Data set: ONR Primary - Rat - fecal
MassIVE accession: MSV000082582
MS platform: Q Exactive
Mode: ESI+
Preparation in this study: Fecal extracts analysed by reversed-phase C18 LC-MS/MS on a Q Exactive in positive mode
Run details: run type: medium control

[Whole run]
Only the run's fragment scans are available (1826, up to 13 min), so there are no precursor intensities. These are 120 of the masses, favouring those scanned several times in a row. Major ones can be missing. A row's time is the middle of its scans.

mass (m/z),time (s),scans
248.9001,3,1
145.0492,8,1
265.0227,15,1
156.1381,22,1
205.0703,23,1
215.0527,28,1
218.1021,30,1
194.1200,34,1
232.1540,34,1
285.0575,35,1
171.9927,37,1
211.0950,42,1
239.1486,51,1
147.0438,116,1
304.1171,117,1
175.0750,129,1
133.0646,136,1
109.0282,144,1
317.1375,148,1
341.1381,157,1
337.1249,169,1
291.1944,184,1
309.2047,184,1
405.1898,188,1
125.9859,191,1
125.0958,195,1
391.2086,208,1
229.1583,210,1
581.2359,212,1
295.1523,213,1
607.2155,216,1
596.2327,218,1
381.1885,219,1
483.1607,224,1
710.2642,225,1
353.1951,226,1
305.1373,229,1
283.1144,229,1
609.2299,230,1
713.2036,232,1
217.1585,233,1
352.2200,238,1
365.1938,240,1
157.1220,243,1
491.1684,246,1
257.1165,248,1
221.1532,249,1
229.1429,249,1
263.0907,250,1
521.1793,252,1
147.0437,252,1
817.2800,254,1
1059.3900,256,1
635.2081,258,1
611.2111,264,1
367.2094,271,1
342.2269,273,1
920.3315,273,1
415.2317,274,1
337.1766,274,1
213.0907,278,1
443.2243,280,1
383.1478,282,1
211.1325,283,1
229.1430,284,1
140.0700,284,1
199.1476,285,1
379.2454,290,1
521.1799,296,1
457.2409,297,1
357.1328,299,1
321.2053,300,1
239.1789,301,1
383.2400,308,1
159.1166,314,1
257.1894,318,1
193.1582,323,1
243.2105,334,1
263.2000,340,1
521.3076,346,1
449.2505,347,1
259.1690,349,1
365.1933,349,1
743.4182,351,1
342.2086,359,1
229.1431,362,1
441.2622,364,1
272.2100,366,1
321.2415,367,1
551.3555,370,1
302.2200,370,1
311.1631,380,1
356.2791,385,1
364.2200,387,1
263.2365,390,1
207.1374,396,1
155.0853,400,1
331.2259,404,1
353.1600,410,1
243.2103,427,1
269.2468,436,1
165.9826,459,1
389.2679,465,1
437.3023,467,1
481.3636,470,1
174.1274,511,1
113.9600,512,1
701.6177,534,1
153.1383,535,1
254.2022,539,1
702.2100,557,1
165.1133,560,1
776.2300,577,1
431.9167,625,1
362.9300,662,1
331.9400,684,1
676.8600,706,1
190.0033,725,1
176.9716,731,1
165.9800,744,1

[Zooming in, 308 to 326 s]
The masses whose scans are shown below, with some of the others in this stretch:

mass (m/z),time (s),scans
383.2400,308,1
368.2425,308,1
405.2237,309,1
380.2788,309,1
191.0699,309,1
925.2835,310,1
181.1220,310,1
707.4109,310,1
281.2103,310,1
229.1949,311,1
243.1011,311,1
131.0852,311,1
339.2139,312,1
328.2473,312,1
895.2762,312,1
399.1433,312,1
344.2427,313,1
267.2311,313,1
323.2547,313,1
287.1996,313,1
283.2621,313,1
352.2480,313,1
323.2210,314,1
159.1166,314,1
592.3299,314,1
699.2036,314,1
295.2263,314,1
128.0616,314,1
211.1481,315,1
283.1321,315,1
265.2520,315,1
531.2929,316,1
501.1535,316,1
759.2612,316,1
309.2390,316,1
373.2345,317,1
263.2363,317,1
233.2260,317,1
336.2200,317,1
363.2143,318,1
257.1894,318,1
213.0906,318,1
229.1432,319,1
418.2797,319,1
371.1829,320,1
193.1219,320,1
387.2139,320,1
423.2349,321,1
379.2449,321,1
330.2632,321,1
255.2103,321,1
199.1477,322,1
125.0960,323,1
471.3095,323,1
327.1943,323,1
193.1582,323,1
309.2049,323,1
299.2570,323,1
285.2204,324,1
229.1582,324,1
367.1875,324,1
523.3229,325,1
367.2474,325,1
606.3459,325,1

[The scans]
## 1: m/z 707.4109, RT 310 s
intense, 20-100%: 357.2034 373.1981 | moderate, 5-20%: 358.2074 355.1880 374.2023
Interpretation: Ion formula probably C40H60NaO9+.

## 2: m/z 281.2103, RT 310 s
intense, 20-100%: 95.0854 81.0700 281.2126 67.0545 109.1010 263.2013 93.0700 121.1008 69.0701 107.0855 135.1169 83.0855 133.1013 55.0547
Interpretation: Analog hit: FA 18:2;O | [M+H-H2O]+ | delta +1.9793 | +O -CH2. Ion formula C17H29O3+. The formula is firmer than the structure.

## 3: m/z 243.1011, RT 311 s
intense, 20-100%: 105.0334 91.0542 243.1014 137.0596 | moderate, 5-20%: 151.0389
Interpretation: Ion formula C15H15O3+; adduct and structure open.

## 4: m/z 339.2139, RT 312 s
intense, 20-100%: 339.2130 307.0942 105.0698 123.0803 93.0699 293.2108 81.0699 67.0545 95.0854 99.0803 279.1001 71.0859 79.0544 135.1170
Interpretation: Low-mass fragments fit 123.0803 C8H11O+, 105.0698 C8H9+, 93.0699 C7H9+, 81.0699 C6H9+, 67.0545 C5H7+.

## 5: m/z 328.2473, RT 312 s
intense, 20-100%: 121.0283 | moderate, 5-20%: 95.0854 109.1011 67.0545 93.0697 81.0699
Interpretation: Ion C18H34NO4+, likely [M+NH4]+ of C18H30O4; structure open.

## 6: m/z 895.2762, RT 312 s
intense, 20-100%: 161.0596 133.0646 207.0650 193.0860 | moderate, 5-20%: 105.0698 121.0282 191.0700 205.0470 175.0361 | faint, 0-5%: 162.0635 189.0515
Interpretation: Ion C46H48NaO17+, likely [M+Na]+ of C46H48O17; structure open.

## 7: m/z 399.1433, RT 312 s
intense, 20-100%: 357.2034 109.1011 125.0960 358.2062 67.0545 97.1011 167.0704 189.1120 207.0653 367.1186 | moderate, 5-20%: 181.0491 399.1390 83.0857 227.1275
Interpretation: Neutral losses: CH4O to 367.1186. Low-mass fragments fit 167.0704 C9H11O3+, 125.0960 C8H13O+, 109.1011 C8H13+, 97.1011 C7H13+, 67.0545 C5H7+.

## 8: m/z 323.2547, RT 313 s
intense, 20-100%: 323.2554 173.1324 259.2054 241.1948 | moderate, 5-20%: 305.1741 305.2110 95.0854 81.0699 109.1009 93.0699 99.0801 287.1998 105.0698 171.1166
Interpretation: Low-mass fragments fit 109.1009 C8H13+, 99.0801 C6H11O+, 95.0854 C7H11+, 93.0699 C7H9+, 81.0699 C6H9+.

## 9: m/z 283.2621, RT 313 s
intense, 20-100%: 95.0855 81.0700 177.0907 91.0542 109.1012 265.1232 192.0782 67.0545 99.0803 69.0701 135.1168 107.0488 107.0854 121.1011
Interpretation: Ion C18H35O2+, likely [M+H]+ of C18H34O2; structure open.

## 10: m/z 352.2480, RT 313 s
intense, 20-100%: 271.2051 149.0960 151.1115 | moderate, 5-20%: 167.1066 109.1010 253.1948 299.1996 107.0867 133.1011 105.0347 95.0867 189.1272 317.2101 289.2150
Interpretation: Ion C20H34NO4+, likely [M+NH4]+ of C20H30O4; structure open.

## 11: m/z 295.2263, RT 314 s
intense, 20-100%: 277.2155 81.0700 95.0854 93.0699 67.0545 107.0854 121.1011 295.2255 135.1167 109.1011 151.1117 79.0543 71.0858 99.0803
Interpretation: Ion formula C18H31O3+; adduct and structure open.

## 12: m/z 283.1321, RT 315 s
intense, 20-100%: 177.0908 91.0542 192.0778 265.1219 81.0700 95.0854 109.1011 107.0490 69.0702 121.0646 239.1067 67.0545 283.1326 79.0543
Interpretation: Ion formula C18H19O3+; adduct and structure open.

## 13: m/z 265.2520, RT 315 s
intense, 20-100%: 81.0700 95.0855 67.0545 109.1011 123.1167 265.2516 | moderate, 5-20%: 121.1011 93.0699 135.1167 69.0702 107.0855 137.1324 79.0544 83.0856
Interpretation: Comes out with scan 9, and together they fit one molecule, C18H34O2, as [M+H]+ there and [M+H-H2O]+ here. So this ion is probably C18H33O+.

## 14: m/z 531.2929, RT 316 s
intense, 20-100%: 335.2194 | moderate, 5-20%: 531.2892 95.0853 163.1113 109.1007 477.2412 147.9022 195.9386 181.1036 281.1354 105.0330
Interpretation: Low-mass fragments fit 163.1113 C11H15O+, 109.1007 C8H13+, 95.0853 C7H11+.

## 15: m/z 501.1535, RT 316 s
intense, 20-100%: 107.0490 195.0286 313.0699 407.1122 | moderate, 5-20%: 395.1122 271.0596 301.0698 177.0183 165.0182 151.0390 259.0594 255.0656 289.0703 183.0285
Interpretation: Ion C29H25O8+, likely [M+H]+ of C29H24O8; structure open. Class: Diarylheptanoids.
Ranked candidates for C29H24O8 [M+H]+: gericudranin D, O=C1c2c(O)c(Cc3ccc(O)cc3)c(O)c(Cc3ccc(O)cc3)c2OC(c2ccc(O)cc2)C1O (0.14); not listed (0.86)

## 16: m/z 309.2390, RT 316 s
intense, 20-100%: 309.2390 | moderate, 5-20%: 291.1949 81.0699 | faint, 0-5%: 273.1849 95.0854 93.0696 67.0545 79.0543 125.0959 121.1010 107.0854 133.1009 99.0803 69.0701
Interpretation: Ion formula probably C17H34NaO3+. Another ion of the same compound would help confirm this.

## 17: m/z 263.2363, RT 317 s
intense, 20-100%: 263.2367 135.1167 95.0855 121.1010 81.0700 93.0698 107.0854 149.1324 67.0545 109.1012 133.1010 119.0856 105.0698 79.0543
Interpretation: Ion formula C18H31O+; adduct and structure open.

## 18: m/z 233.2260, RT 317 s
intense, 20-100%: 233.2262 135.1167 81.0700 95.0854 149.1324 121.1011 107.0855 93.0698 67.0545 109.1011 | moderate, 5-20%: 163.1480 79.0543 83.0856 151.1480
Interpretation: Ion formula C17H29+; adduct and structure open.

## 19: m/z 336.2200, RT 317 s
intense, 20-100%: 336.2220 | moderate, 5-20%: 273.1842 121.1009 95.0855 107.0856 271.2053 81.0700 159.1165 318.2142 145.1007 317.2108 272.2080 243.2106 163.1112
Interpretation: Low-mass fragments fit 159.1165 C12H15+, 121.1009 C9H13+, 107.0856 C8H11+, 95.0855 C7H11+, 81.0700 C6H9+.

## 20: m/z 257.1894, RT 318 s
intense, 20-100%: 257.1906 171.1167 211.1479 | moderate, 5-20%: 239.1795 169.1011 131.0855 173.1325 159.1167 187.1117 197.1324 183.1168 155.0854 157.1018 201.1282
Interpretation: Ion formula C18H25O+; adduct and structure open.

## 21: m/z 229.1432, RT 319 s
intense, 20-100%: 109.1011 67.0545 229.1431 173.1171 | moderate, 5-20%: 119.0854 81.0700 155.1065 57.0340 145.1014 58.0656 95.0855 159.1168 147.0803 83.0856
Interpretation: Ion C12H21O4+, likely [M+H]+ of C12H20O4; structure open.

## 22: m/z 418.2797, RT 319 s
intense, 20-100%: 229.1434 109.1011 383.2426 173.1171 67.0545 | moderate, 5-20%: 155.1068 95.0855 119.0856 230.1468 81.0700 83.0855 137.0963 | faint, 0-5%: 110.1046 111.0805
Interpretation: Neutral losses: H2O + NH3 to 383.2426. Ion formula probably C21H40NO7+.

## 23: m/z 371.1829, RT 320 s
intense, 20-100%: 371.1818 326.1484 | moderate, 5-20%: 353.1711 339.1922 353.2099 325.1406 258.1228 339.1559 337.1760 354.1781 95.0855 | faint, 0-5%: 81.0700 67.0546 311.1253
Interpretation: Neutral losses: C2H6O to 325.1406. Ion formula probably C20H28NaO5+. Another ion of the same compound would help confirm this.

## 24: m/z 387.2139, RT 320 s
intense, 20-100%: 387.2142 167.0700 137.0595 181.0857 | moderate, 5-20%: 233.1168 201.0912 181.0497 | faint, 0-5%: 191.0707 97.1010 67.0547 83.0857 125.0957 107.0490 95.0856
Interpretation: Ion C21H32NaO5+, likely [M+Na]+ of C21H32O5; structure open. A better scan would help confirm this.
Ranked candidates for C21H32O5 [M+Na]+: Tetrahydrocortisone, CC12CCC(O)CC1CCC1C2C(=O)CC2(C)C1CCC2(O)C(=O)CO (0.31); Tetrahydroaldosterone, CC12CCC(O)CC1CCC1C2C2CC3(C(O)O2)C(C(=O)CO)CCC13 (0.08); Insignin A, CC(=O)C1COC(O)C2(O)C3CC=C4CC(O)CCC4(C)C3CCC12C (0.04); not listed (0.57)

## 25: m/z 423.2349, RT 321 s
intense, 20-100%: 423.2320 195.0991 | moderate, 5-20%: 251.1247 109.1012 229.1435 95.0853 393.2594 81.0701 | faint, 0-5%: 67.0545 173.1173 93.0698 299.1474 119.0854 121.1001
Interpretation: Low-mass fragments fit 173.1173 C9H17O3+, 109.1012 C8H13+, 95.0853 C7H11+, 81.0701 C6H9+, 67.0545 C5H7+. Formula candidates: C21H36NaO7+, score 0.10.

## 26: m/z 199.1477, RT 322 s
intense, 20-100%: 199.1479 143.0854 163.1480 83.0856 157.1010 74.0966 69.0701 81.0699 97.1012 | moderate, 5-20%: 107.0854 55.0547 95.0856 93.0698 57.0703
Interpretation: Ion formula C15H19+; adduct and structure open.

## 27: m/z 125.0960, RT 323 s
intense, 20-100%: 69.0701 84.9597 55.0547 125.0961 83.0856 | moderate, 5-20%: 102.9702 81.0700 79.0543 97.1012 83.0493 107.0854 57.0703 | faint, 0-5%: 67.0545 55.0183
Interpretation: Ion formula C8H13O+; adduct and structure open. Possibly formed in the source.

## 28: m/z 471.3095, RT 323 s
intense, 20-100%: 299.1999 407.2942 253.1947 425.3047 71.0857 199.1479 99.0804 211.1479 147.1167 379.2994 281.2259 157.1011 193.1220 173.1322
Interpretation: Ion formula C29H43O5+; adduct and structure open.

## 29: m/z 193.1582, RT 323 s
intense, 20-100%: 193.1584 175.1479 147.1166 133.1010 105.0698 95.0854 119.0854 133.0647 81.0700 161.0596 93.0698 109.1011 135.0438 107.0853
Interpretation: Ion formula C13H21O+; adduct and structure open.

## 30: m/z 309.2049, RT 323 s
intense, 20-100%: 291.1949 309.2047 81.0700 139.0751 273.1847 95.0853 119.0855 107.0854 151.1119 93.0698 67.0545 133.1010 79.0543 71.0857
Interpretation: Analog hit: FA 18:2;O3 | [M+H-2H2O]+ | delta +15.9949 | +O. That gives C18H29O4+. Probably an extra oxygen (hydroxylated or oxidized form); the site is not known. The link is tentative.

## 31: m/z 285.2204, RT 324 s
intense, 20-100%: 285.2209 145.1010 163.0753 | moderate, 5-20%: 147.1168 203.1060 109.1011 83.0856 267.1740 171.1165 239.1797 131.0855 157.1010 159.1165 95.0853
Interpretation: Ion formula C20H29O+; adduct and structure open.

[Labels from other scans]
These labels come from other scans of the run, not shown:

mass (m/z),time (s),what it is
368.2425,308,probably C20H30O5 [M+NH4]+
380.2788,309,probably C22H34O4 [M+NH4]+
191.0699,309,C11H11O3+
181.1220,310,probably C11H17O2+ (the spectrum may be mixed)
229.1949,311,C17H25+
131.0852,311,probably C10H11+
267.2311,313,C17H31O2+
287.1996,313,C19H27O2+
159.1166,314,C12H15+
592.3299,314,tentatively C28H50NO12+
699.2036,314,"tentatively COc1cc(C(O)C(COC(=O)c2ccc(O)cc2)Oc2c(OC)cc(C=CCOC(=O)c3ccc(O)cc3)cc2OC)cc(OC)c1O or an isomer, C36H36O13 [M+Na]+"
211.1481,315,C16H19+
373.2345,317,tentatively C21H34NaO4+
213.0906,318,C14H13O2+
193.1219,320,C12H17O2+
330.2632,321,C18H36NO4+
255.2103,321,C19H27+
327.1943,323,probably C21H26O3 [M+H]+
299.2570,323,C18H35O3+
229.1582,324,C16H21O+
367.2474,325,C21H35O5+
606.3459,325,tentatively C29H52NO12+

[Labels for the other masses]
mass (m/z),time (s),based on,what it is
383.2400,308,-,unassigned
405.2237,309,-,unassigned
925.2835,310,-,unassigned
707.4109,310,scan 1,tentatively C40H60NaO9+
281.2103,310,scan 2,C17H29O3+
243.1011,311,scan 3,C15H15O3+
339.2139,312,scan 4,unassigned
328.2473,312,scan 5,probably C18H30O4 [M+NH4]+
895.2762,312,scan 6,probably C46H48O17 [M+Na]+
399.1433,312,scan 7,unassigned
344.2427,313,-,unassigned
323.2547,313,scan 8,unassigned
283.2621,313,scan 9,probably C18H34O2 [M+H]+
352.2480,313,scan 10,probably C20H30O4 [M+NH4]+
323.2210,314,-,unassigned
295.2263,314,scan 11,C18H31O3+
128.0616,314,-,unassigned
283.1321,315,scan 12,C18H19O3+
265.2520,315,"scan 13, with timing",probably [M+H-H2O]+ of the molecule that gives 283.2621 (C18H34O2)
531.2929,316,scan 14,unassigned
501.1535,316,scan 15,probably C29H24O8 [M+H]+
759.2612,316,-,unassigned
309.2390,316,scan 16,tentatively C17H34NaO3+
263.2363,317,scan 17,C18H31O+
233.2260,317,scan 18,C17H29+
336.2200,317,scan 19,unassigned
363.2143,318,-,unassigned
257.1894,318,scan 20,C18H25O+
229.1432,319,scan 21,probably C12H20O4 [M+H]+
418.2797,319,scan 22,tentatively C21H40NO7+
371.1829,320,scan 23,tentatively C20H28NaO5+
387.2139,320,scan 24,probably C21H32O5 [M+Na]+
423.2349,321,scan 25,unassigned
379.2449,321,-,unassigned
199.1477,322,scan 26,C15H19+
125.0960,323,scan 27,C8H13O+
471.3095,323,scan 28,C29H43O5+
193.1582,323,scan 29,C13H21O+
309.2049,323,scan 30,C18H29O4+
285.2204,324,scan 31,C20H29O+
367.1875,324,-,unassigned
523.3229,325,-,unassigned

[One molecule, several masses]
- At 313 s, 2 masses probably come from one molecule, C18H34O2: 283.2621 [M+H]+ and 265.2520 [M+H-H2O]+.